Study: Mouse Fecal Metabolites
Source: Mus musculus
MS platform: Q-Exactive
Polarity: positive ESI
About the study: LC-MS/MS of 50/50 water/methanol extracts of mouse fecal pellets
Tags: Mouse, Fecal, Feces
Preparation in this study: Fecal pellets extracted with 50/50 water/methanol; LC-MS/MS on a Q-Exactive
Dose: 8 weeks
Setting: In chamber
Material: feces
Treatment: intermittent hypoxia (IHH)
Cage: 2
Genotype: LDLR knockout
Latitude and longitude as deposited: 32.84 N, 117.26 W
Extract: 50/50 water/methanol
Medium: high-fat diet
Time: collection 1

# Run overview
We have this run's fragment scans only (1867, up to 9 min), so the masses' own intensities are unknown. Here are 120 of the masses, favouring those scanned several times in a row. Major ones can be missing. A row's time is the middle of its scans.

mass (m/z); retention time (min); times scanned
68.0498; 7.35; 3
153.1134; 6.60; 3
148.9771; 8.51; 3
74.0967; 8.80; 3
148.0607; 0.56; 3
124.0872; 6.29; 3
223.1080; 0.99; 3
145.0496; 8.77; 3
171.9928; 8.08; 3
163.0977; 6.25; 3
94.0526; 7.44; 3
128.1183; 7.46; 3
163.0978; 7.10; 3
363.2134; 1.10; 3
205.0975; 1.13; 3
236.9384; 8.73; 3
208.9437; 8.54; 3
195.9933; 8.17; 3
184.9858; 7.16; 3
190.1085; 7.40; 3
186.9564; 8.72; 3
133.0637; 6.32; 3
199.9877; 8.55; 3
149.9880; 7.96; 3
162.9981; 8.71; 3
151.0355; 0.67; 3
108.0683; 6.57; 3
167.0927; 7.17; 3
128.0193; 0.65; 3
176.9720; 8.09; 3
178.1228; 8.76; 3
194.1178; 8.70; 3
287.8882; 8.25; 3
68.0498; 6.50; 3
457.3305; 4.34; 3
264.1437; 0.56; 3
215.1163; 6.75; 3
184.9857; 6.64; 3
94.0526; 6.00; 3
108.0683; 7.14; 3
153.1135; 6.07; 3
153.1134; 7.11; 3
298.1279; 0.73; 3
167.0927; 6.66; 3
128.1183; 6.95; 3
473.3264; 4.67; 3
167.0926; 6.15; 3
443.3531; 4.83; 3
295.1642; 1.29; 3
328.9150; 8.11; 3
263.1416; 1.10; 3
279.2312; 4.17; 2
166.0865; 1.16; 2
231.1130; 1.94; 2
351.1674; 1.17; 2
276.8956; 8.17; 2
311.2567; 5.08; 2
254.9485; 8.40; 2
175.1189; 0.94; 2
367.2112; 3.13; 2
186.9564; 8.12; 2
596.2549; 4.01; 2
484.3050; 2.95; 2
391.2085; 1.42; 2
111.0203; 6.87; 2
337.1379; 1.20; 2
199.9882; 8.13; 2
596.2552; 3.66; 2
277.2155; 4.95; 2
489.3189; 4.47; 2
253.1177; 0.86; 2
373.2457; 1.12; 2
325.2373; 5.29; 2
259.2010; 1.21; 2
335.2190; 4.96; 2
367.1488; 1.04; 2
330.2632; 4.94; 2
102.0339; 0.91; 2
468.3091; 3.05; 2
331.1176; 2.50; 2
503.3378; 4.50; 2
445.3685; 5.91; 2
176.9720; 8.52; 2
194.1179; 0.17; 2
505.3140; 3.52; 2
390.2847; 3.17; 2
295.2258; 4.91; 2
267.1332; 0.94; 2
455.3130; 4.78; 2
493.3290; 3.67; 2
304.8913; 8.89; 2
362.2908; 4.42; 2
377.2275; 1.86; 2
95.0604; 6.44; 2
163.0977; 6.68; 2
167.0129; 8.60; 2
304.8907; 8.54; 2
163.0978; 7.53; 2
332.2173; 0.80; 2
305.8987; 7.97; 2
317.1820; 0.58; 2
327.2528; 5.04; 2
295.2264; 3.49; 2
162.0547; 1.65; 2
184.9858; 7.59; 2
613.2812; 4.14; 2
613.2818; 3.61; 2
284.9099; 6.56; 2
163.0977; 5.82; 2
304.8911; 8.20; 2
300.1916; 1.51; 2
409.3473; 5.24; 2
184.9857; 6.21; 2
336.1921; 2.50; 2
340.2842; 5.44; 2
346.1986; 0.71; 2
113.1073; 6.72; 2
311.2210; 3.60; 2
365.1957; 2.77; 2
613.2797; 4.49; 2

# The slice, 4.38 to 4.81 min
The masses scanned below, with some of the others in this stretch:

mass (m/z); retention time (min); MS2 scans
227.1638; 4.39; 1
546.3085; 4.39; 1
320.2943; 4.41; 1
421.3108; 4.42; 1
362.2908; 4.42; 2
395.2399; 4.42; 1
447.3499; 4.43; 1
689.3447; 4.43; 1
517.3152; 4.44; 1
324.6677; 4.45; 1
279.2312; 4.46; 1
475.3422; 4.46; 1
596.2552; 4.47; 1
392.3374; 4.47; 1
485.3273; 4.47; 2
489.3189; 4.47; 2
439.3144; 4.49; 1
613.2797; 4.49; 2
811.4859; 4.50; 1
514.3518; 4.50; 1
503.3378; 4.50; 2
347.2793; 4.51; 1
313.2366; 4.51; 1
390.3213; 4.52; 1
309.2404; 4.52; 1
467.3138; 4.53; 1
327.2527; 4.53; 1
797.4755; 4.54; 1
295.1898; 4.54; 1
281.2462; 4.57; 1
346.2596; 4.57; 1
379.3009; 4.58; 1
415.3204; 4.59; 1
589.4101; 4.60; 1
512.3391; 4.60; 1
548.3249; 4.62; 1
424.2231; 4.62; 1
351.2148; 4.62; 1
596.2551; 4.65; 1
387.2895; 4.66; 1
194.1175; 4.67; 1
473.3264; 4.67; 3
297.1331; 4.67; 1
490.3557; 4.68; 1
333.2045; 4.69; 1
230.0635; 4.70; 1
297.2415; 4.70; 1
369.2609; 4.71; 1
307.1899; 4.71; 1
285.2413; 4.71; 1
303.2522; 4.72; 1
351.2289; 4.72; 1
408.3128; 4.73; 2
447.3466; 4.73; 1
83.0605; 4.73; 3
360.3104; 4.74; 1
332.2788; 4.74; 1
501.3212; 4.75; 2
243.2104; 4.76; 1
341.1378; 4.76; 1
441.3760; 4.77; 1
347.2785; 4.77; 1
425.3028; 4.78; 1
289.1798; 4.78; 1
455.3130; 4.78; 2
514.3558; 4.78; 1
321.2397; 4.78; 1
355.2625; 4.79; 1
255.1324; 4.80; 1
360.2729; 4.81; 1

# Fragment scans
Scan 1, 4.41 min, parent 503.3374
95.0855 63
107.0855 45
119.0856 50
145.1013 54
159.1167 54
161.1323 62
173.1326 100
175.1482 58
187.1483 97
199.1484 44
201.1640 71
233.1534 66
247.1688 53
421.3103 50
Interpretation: Tentative: ilexgeninA (C30H46O6, [M+H]+), CC1CCC2(C(=O)O)CCC3(C)C(=CCC4C5(C)CCC(O)C(C)(C(=O)O)C5CCC43C)C2C1(C)O, or a close isomer.
Assigned peaks: 95.0855 C7H11+; 107.0855 C8H11+; 119.0856 C9H11+; 145.1013 C11H13+; 159.1167 C12H15+; 161.1323 C12H17+; 173.1326 C13H17+; 175.1482 C13H19+; 187.1483 C14H19+; 199.1484 C15H19+; 201.1640 C15H21+; 247.1688 C16H23O2+; 421.3103 C29H41O2+

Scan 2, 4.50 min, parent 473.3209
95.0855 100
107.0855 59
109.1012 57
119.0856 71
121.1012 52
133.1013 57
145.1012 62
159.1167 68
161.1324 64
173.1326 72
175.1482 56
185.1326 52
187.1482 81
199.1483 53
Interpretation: Best ion formula, uncertain: C29H45O5+. A better scan would help confirm this. Estimated probability 0.80.
Assigned peaks: 95.0855 C7H11+; 107.0855 C8H11+; 109.1012 C8H13+; 119.0856 C9H11+; 121.1012 C9H13+; 133.1013 C10H13+; 145.1012 C11H13+; 159.1167 C12H15+; 161.1324 C12H17+; 173.1326 C13H17+; 175.1482 C13H19+; 185.1326 C14H17+; 187.1482 C14H19+; 199.1483 C15H19+

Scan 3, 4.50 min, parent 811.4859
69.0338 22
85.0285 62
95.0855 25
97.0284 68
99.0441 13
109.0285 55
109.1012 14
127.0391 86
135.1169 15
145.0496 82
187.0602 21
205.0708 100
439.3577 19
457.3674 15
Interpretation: Likely formula C43H70O14 ([M+H]+, ion C43H71O14+). Estimated probability 0.99.
Assigned peaks: 69.0338 C4H5O+; 85.0285 C4H5O2+; 95.0855 C7H11+; 97.0284 C5H5O2+; 99.0441 C5H7O2+; 109.0285 C6H5O2+; 109.1012 C8H13+; 127.0391 C6H7O3+; 135.1169 C10H15+; 145.0496 C6H9O4+; 187.0602 C8H11O5+; 205.0708 C8H13O6+; 439.3577 C30H47O2+; 457.3674 C30H49O3+

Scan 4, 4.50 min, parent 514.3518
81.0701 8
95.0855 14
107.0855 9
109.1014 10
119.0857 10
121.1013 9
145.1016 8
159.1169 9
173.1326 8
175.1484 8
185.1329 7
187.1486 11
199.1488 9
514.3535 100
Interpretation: Ion formula C31H48NO5+; adduct and structure open. Another ion of the same compound would help confirm this. Estimated probability 0.94.
Assigned peaks: 81.0701 C6H9+; 95.0855 C7H11+; 107.0855 C8H11+; 109.1014 C8H13+; 119.0857 C9H11+; 121.1013 C9H13+; 145.1016 C11H13+; 159.1169 C12H15+; 173.1326 C13H17+; 175.1484 C13H19+; 185.1329 C14H17+; 187.1486 C14H19+; 199.1488 C15H19+; 514.3535 C31H48NO5+ (precursor)

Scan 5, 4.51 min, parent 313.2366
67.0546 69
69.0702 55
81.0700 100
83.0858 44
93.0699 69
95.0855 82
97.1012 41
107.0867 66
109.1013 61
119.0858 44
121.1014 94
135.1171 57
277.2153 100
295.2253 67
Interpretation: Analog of FA 18:2;O; mass difference +15.9949, +O. That gives C18H32O4 ([M+H]+). Reads as an extra oxygen (hydroxylated or oxidized form). The link is tentative.
Assigned peaks: 67.0546 C5H7+; 69.0702 C5H9+; 81.0700 C6H9+; 83.0858 C6H11+; 93.0699 C7H9+; 95.0855 C7H11+; 97.1012 C7H13+; 107.0867 C8H11+; 109.1013 C8H13+; 119.0858 C9H11+; 121.1014 C9H13+; 135.1171 C10H15+; 277.2153 C18H29O2+ (loss of 2 H2O); 295.2253 C18H31O3+ (loss of H2O)

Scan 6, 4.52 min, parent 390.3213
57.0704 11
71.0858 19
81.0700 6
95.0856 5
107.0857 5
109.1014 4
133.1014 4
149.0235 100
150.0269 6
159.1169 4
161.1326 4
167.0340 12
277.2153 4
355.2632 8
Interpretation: Ion formula C21H44NO5+; adduct and structure open. A better scan would help confirm this.

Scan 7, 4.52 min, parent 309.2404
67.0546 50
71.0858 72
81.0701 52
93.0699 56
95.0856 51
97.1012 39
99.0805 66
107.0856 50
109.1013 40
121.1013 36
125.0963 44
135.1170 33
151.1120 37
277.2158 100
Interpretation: Likely the lipid FA 18:3;O methyl ester (C19H32O3, [M+H]+). Estimated probability 0.73.
Assigned peaks: 67.0546 C5H7+; 71.0858 C5H11+; 81.0701 C6H9+; 93.0699 C7H9+; 95.0856 C7H11+; 97.1012 C7H13+; 99.0805 C6H11O+; 107.0856 C8H11+; 109.1013 C8H13+; 121.1013 C9H13+; 125.0963 C8H13O+; 135.1170 C10H15+; 151.1120 C10H15O+; 277.2158 C18H29O2+ (loss of CH4O)

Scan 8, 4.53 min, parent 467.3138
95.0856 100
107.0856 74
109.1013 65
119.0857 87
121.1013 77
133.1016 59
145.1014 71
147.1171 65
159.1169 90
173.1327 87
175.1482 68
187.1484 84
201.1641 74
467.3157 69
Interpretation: Elutes with scan 1, and the two masses fit one molecule, C30H46O6, as [M+H]+ there and [M+H-2H2O]+ here. That would make the ion C30H43O4+.
Assigned peaks: 95.0856 C7H11+; 107.0856 C8H11+; 109.1013 C8H13+; 119.0857 C9H11+; 121.1013 C9H13+; 133.1016 C10H13+; 145.1014 C11H13+; 147.1171 C11H15+; 159.1169 C12H15+; 173.1327 C13H17+; 175.1482 C13H19+; 187.1484 C14H19+; 201.1641 C15H21+; 467.3157 C30H43O4+ (precursor)

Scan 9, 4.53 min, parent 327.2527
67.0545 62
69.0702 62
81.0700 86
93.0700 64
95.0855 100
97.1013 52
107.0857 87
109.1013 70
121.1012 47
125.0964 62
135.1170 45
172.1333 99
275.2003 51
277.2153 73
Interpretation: Likely formula C19H34O4 ([M+H]+, ion C19H35O4+). Estimated probability 0.88.
Assigned peaks: 67.0545 C5H7+; 69.0702 C5H9+; 81.0700 C6H9+; 93.0700 C7H9+; 95.0855 C7H11+; 97.1013 C7H13+; 107.0857 C8H11+; 109.1013 C8H13+; 121.1012 C9H13+; 125.0964 C8H13O+; 135.1170 C10H15+; 275.2003 C18H27O2+; 277.2153 C18H29O2+

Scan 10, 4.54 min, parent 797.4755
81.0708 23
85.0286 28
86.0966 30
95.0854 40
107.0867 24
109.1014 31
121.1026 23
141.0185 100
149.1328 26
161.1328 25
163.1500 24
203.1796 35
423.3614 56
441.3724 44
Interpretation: By mass alone: 161.1328 C12H17+, 149.1328 C11H17+, 121.1026 C9H13+, 109.1014 C8H13+, 107.0867 C8H11+, 86.0966 C5H12N+, 85.0286 C4H5O2+, 81.0708 C6H9+. No formula scored well. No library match.

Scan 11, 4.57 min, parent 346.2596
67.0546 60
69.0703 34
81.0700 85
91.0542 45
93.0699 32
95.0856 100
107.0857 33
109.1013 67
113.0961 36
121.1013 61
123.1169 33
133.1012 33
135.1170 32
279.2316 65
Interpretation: Ion formula C18H36NO5+; adduct and structure open. Estimated probability 0.99.
Assigned peaks: 67.0546 C5H7+; 69.0703 C5H9+; 81.0700 C6H9+; 91.0542 C7H7+; 93.0699 C7H9+; 95.0856 C7H11+; 107.0857 C8H11+; 109.1013 C8H13+; 113.0961 C7H13O+; 121.1013 C9H13+; 123.1169 C9H15+; 133.1012 C10H13+; 135.1170 C10H15+

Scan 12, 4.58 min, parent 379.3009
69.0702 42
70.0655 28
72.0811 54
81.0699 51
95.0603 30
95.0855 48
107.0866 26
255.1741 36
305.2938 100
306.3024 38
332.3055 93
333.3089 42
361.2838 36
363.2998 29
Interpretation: By mass alone: 107.0866 C8H11+, 81.0699 C6H9+, 72.0811 C4H10N+, 70.0655 C4H8N+, 69.0702 C5H9+. No formula scored well. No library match.

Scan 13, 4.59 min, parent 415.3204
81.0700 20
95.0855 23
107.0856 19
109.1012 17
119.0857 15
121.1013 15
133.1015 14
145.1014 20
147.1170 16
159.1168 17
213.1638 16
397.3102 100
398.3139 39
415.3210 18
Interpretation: Tentatively trihydroxycholestanoic acid, CC(CCCC(C)C1CCC2C3C(O)CC4CC(O)CCC4(C)C3CC(O)C12C)C(=O)O or a related isomer (C27H46O5, [M+H-2H2O]+). Estimated probability 0.64.
Ranked candidates for C27H46O5 [M+H-2H2O]+: trihydroxycholestanoic acid, CC(CCCC(C)C1CCC2C3C(O)CC4CC(O)CCC4(C)C3CC(O)C12C)C(=O)O, p=16%; CCC1C(O)C2C(CC(O)C3(C)C(C(C)CC(C)C(=O)O)CCC23)C2(C)CCC(O)CC12, p=3%; not listed, p=81%
Assigned peaks: 81.0700 C6H9+; 95.0855 C7H11+; 107.0856 C8H11+; 109.1012 C8H13+; 119.0857 C9H11+; 121.1013 C9H13+; 133.1015 C10H13+; 145.1014 C11H13+; 147.1170 C11H15+; 159.1168 C12H15+; 213.1638 C16H21+; 397.3102 C27H41O2+ (loss of H2O); 415.3210 C27H43O3+ (precursor)

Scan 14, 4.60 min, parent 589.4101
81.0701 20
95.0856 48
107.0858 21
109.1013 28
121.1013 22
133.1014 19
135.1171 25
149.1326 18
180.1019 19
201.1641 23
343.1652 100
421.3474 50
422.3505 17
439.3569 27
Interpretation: Ion formula C35H57O7+; adduct and structure open. Estimated probability 0.90.
Assigned peaks: 81.0701 C6H9+; 95.0856 C7H11+; 107.0858 C8H11+; 109.1013 C8H13+; 121.1013 C9H13+; 133.1014 C10H13+; 135.1171 C10H15+; 149.1326 C11H17+; 201.1641 C15H21+; 421.3474 C30H45O+; 439.3569 C30H47O2+

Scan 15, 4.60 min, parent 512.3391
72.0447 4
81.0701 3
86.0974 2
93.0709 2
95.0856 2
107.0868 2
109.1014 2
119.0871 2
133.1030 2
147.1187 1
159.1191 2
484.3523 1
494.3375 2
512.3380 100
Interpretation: Best ion formula, uncertain: C31H46NO5+. Another ion of the same compound would help confirm this. Estimated probability 0.66.
Assigned peaks: 72.0447 C3H6NO+; 81.0701 C6H9+; 86.0974 C5H12N+; 93.0709 C7H9+; 95.0856 C7H11+; 107.0868 C8H11+; 109.1014 C8H13+; 119.0871 C9H11+; 512.3380 C31H46NO5+ (precursor)

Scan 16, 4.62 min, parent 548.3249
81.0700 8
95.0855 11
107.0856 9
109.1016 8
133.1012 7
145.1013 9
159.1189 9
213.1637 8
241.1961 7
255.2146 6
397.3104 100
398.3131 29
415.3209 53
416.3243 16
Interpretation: Likely formula C27H46O8S ([M+NH4]+, ion C27H50NO8S+). Estimated probability 0.89. Likely class: Steroids and steroid derivatives.
Ranked candidates for C27H46O8S [M+NH4]+: CC(CCCC(C)C1CCC2C3C(O)CC4CC(OS(=O)(=O)O)CCC4(C)C3CC(O)C12C)C(=O)O (in silico), p=10%; not listed, p=90%
Assigned peaks: 81.0700 C6H9+; 95.0855 C7H11+; 107.0856 C8H11+; 109.1016 C8H13+; 133.1012 C10H13+; 145.1013 C11H13+; 159.1189 C9H19S+; 213.1637 C16H21+; 241.1961 C18H25+; 255.2146 C16H31S+; 397.3104 C24H45O2S+; 415.3209 C24H47O3S+

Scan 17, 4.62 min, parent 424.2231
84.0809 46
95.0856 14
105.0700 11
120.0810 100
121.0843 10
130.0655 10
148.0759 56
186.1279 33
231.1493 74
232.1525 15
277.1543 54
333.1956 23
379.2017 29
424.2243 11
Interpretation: Likely formula C24H29N3O4 ([M+H]+, ion C24H30N3O4+). Estimated probability 0.76. Likely class: Carboxylic acids and derivatives.
Assigned peaks: 84.0809 C5H10N+; 95.0856 C7H11+; 105.0700 C8H9+; 120.0810 C8H10N+; 130.0655 C9H8N+; 148.0759 C9H10NO+; 186.1279 C13H16N+; 231.1493 C14H19N2O+; 277.1543 C15H21N2O3+; 333.1956 C22H25N2O+ (loss of C2H5NO3); 379.2017 C23H27N2O3+ (loss of CH3NO); 424.2243 C24H30N3O4+ (precursor)

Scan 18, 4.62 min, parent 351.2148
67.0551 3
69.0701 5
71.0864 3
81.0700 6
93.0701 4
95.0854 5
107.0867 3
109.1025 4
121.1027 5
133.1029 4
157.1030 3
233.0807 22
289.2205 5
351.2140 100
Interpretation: Best ion formula, uncertain: C18H32NaO5+. Estimated probability 0.54.
Assigned peaks: 67.0551 C5H7+; 69.0701 C5H9+; 71.0864 C5H11+; 81.0700 C6H9+; 93.0701 C7H9+; 95.0854 C7H11+; 107.0867 C8H11+; 109.1025 C8H13+; 121.1027 C9H13+; 351.2140 C18H32NaO5+ (precursor)

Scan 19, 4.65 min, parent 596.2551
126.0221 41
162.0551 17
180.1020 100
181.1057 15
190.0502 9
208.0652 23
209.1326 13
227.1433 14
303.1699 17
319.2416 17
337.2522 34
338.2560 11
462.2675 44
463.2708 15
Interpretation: Tentatively 3-Sulfocholyltaurine, CC(CCC(=O)NCCS(=O)(=O)O)C1CCC2C3C(O)CC4CC(OS(=O)(=O)O)CCC4(C)C3CC(O)C12C or a related isomer (C26H45NO10S2, [M+H]+). Estimated probability 0.52. Likely class: Steroids and steroid derivatives.
Ranked candidates for C26H45NO10S2 [M+H]+: 3-Sulfocholyltaurine, CC(CCC(=O)NCCS(=O)(=O)O)C1CCC2C3C(O)CC4CC(OS(=O)(=O)O)CCC4(C)C3CC(O)C12C, p=17%; CC(CCC(=O)NCCS(=O)(=O)O)C1CCC2C3C(OS(=O)(=O)O)CC4CC(O)CCC4(C)C3CC(O)C12C, p=9%; CC(CCC(=O)NCCS(=O)(=O)O)C1CCC2C3C(OS(=O)(=O)O)C(O)C4CC(O)CCC4(C)C3CCC12C, p=5%; not listed, p=69%
Assigned peaks: 126.0221 C2H8NO3S+; 162.0551 C9H8NO2+; 180.1020 C10H14NO2+; 190.0502 C10H8NO3+; 208.0652 C7H14NO4S+; 209.1326 C16H17+; 227.1433 C16H19O+; 319.2416 C24H31+; 337.2522 C24H33O+

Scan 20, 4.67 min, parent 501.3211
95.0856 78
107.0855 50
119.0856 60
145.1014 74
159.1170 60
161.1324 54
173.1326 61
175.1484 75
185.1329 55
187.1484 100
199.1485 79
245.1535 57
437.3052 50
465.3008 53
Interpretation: Mass differences fit 2 H2O to 465.3008, CH2O2 + H2O to 437.3052. By mass alone: 159.1170 C12H15+, 145.1014 C11H13+, 119.0856 C9H11+, 95.0856 C7H11+. No formula scored well. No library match.

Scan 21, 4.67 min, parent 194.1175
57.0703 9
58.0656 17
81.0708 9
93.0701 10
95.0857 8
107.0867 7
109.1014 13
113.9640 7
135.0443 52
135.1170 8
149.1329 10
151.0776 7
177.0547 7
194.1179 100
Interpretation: Likely formula C11H16NO2 ([M]+, ion C11H16NO2+). Estimated probability 0.76.
Ranked candidates for C11H16NO2 [M]+: (4-carboxyphenyl)methyl-trimethylazanium, C[N+](C)(C)Cc1ccc(C(=O)O)cc1, p=46%; not listed, p=54%
Assigned peaks: 57.0703 C4H9+; 58.0656 C3H8N+; 81.0708 C6H9+; 93.0701 C7H9+; 95.0857 C7H11+ (loss of C4H5NO2); 107.0867 C8H11+ (loss of C3H5NO2); 109.1014 C8H13+ (loss of C3H3NO2); 135.0443 C8H7O2+ (loss of C3H9N); 135.1170 C10H15+ (loss of CHNO2); 194.1179 C11H16NO2+ (precursor)

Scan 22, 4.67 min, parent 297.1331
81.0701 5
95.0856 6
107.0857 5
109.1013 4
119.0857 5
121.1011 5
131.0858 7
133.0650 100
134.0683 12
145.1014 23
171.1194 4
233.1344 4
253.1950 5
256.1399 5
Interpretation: Ion formula C15H21O6+; adduct and structure open. Estimated probability 0.99.
Assigned peaks: 81.0701 C6H9+; 95.0856 C7H11+; 107.0857 C8H11+; 109.1013 C8H13+; 119.0857 C9H11+; 121.1011 C9H13+; 131.0858 C10H11+; 133.0650 C9H9O+; 145.1014 C11H13+

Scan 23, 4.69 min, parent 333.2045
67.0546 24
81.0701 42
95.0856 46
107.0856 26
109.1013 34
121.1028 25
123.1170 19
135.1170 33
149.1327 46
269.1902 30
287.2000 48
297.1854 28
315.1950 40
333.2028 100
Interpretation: Mass differences fit H2O to 315.1950, 2 H2O to 297.1854, CH2O2 to 287.2000, CH2O2 + H2O to 269.1902. By mass alone: 149.1327 C11H17+, 135.1170 C10H15+, 123.1170 C9H15+, 121.1028 C9H13+, 109.1013 C8H13+, 107.0856 C8H11+, 95.0856 C7H11+, 81.0701 C6H9+, 67.0546 C5H7+. No formula scored well. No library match.

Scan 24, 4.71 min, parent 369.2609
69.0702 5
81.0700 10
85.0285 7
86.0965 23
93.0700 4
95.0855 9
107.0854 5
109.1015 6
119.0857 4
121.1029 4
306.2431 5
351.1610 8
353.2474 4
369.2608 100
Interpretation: By mass alone: 119.0857 C9H11+, 109.1015 C8H13+, 93.0700 C7H9+, 86.0965 C5H12N+, 85.0285 C4H5O2+, 81.0700 C6H9+, 69.0702 C5H9+. No formula scored well. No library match.

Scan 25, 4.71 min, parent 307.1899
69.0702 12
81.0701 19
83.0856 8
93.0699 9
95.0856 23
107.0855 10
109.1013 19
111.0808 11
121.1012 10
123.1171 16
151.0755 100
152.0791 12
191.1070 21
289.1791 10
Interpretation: Likely formula C18H26O4 ([M+H]+, ion C18H27O4+). Estimated probability 0.92.
Ranked candidates for C18H26O4 [M+H]+: 5'-Carboxy-gamma-chromanol, Cc1c(O)cc2c(c1C)OC(C)(CCCC(C)C(=O)O)CC2, p=48%; not listed, p=52%
Assigned peaks: 69.0702 C5H9+; 81.0701 C6H9+; 83.0856 C6H11+; 93.0699 C7H9+; 95.0856 C7H11+; 107.0855 C8H11+; 109.1013 C8H13+; 111.0808 C7H11O+; 121.1012 C9H13+; 123.1171 C9H15+; 151.0755 C9H11O2+; 191.1070 C12H15O2+; 289.1791 C18H25O3+ (loss of H2O)

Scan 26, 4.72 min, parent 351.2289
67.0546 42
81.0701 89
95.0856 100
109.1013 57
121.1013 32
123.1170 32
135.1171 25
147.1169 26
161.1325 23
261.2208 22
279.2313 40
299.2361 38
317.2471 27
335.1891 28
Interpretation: Best ion formula, uncertain: C24H31O2+. May be an in-source fragment. Estimated probability 0.52.
Assigned peaks: 67.0546 C5H7+; 81.0701 C6H9+; 95.0856 C7H11+; 109.1013 C8H13+; 121.1013 C9H13+; 123.1170 C9H15+; 135.1171 C10H15+; 147.1169 C11H15+; 161.1325 C12H17+

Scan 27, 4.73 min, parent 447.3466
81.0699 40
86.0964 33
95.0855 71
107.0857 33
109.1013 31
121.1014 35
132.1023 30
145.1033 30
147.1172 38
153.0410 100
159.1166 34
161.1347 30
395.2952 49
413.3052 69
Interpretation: By mass alone: 147.1172 C11H15+, 121.1014 C9H13+, 109.1013 C8H13+, 107.0857 C8H11+, 86.0964 C5H12N+, 81.0699 C6H9+. No formula scored well. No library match.

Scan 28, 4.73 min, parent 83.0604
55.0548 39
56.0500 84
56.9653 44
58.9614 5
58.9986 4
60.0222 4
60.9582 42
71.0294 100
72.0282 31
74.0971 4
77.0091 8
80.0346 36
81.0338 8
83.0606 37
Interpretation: Ion formula C4H7N2+; adduct and structure open. A better scan would help confirm this. Some main peaks are unassigned, so the spectrum may be mixed.

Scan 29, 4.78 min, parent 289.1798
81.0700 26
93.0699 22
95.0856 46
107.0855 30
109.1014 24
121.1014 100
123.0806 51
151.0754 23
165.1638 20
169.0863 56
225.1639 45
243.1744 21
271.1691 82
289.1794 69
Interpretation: Appears at about the same time as scan 25, and together they fit one molecule, C18H26O4, as [M+H]+ there and [M+H-H2O]+ here. That would make the ion C18H25O3+.
Assigned peaks: 81.0700 C6H9+; 93.0699 C7H9+; 95.0856 C7H11+; 107.0855 C8H11+; 109.1014 C8H13+; 121.1014 C9H13+; 123.0806 C8H11O+; 151.0754 C9H11O2+; 165.1638 C12H21+; 169.0863 C9H13O3+; 225.1639 C17H21+ (loss of CH2O2 + H2O); 243.1744 C17H23O+ (loss of CH2O2); 271.1691 C18H23O2+ (loss of H2O); 289.1794 C18H25O3+ (precursor)

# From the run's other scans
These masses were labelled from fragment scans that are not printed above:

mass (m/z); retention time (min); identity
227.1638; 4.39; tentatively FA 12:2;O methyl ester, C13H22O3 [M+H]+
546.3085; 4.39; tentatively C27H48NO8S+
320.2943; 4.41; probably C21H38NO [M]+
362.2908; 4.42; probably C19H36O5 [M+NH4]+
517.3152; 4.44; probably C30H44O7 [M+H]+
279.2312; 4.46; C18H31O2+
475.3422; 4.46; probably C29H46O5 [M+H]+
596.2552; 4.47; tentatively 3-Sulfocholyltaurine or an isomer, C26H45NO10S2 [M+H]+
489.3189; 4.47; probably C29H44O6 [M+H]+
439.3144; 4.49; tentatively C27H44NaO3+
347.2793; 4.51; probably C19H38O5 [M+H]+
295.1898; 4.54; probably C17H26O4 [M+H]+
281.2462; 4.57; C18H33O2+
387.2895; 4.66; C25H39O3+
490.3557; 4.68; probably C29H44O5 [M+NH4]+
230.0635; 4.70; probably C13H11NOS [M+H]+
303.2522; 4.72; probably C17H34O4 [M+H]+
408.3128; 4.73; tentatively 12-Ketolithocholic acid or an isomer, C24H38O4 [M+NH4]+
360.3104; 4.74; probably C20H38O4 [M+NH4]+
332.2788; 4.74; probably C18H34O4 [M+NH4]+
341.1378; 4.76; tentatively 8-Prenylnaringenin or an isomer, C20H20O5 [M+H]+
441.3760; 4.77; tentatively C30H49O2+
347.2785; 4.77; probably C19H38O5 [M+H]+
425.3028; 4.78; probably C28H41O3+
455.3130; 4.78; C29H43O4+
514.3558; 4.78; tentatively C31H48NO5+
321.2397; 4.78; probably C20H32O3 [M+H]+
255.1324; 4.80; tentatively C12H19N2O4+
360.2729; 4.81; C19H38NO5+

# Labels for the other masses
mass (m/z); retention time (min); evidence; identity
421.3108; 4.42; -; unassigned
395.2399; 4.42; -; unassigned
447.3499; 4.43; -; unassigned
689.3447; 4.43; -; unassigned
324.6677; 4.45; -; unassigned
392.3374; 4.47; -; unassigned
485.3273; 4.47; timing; probably [M+H-H2O]+ of the molecule that gives 503.3378 (tentatively ilexgeninA or an isomer)
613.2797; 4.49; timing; probably [M+NH4]+ of the molecule that gives 596.2552 (tentatively 3-Sulfocholyltaurine or an isomer)
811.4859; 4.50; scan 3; probably C43H70O14 [M+H]+
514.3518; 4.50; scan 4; probably C31H48NO5+
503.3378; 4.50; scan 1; tentatively ilexgeninA or an isomer, C30H46O6 [M+H]+
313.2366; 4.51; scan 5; probably C18H32O4 [M+H]+
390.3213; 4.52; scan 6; probably C21H44NO5+
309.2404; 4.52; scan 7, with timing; likely FA 18:3;O methyl ester, C19H32O3 [M+H]+, though it may just be [M+H-H2O]+ of the molecule that gives 327.2527 (C19H34O4)
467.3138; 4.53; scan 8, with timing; probably [M+H-2H2O]+ of the molecule that gives 503.3378 (tentatively ilexgeninA or an isomer)
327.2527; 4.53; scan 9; probably C19H34O4 [M+H]+
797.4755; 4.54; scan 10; unassigned
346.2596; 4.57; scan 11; C18H36NO5+
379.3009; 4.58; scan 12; unassigned
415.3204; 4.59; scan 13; tentatively trihydroxycholestanoic acid or an isomer, C27H46O5 [M+H-2H2O]+
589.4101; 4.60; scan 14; C35H57O7+
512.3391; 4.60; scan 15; tentatively C31H46NO5+
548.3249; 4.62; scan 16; probably C27H46O8S [M+NH4]+
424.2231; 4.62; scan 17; probably C24H29N3O4 [M+H]+
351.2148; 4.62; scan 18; tentatively C18H32NaO5+
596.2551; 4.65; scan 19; tentatively 3-Sulfocholyltaurine or an isomer, C26H45NO10S2 [M+H]+
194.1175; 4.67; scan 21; probably C11H16NO2 [M]+
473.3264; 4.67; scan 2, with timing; probably [M+H]+ of the molecule that gives 490.3557 (C29H44O5)
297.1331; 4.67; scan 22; C15H21O6+
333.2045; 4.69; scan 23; unassigned
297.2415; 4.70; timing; probably [M+H-H2O]+ of the molecule that gives 332.2788 (C18H34O4)
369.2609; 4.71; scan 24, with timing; probably [M+Na]+ of the molecule that gives 347.2785 (C19H38O5)
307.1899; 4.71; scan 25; probably C18H26O4 [M+H]+
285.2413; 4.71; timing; probably [M+H-H2O]+ of the molecule that gives 303.2522 (C17H34O4)
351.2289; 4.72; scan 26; tentatively C24H31O2+
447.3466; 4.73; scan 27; unassigned
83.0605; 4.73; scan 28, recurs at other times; probably C4H7N2+ (the spectrum may be mixed) (perhaps background, or a peak's tail)
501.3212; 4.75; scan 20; unassigned
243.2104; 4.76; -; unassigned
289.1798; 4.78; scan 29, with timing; probably [M+H-H2O]+ of the molecule that gives 307.1899 (C18H26O4)
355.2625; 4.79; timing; probably [M+H-2H2O]+ of the molecule that gives 408.3128 (tentatively 12-Ketolithocholic acid or an isomer)

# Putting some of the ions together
- At 4.47 min, 2 masses probably come from one molecule, tentatively 3-Sulfocholyltaurine or an isomer (C26H45NO10S2): 596.2552 [M+H]+ and 613.2797 [M+NH4]+.
- At 4.50 min, 3 masses probably come from one molecule, tentatively ilexgeninA or an isomer (C30H46O6): 503.3378 [M+H]+, 485.3273 [M+H-H2O]+ and 467.3138 [M+H-2H2O]+.
- At 4.68 min, 2 masses probably come from one molecule, C29H44O5: 490.3557 [M+NH4]+ and 473.3264 [M+H]+.
- At 4.71 min, 2 masses probably come from one molecule, C18H26O4: 307.1899 [M+H]+ and 289.1798 [M+H-H2O]+.
- At 4.72 min, 2 masses probably come from one molecule, C17H34O4: 303.2522 [M+H]+ and 285.2413 [M+H-H2O]+.
- At 4.73 min, 2 masses probably come from one molecule, tentatively 12-Ketolithocholic acid or an isomer (C24H38O4): 408.3128 [M+NH4]+ and 355.2625 [M+H-2H2O]+.
- At 4.74 min, 2 masses probably come from one molecule, C18H34O4: 332.2788 [M+NH4]+ and 297.2415 [M+H-H2O]+.
- At 4.77 min, 2 masses probably come from one molecule, C19H38O5: 347.2785 [M+H]+ and 369.2609 [M+Na]+.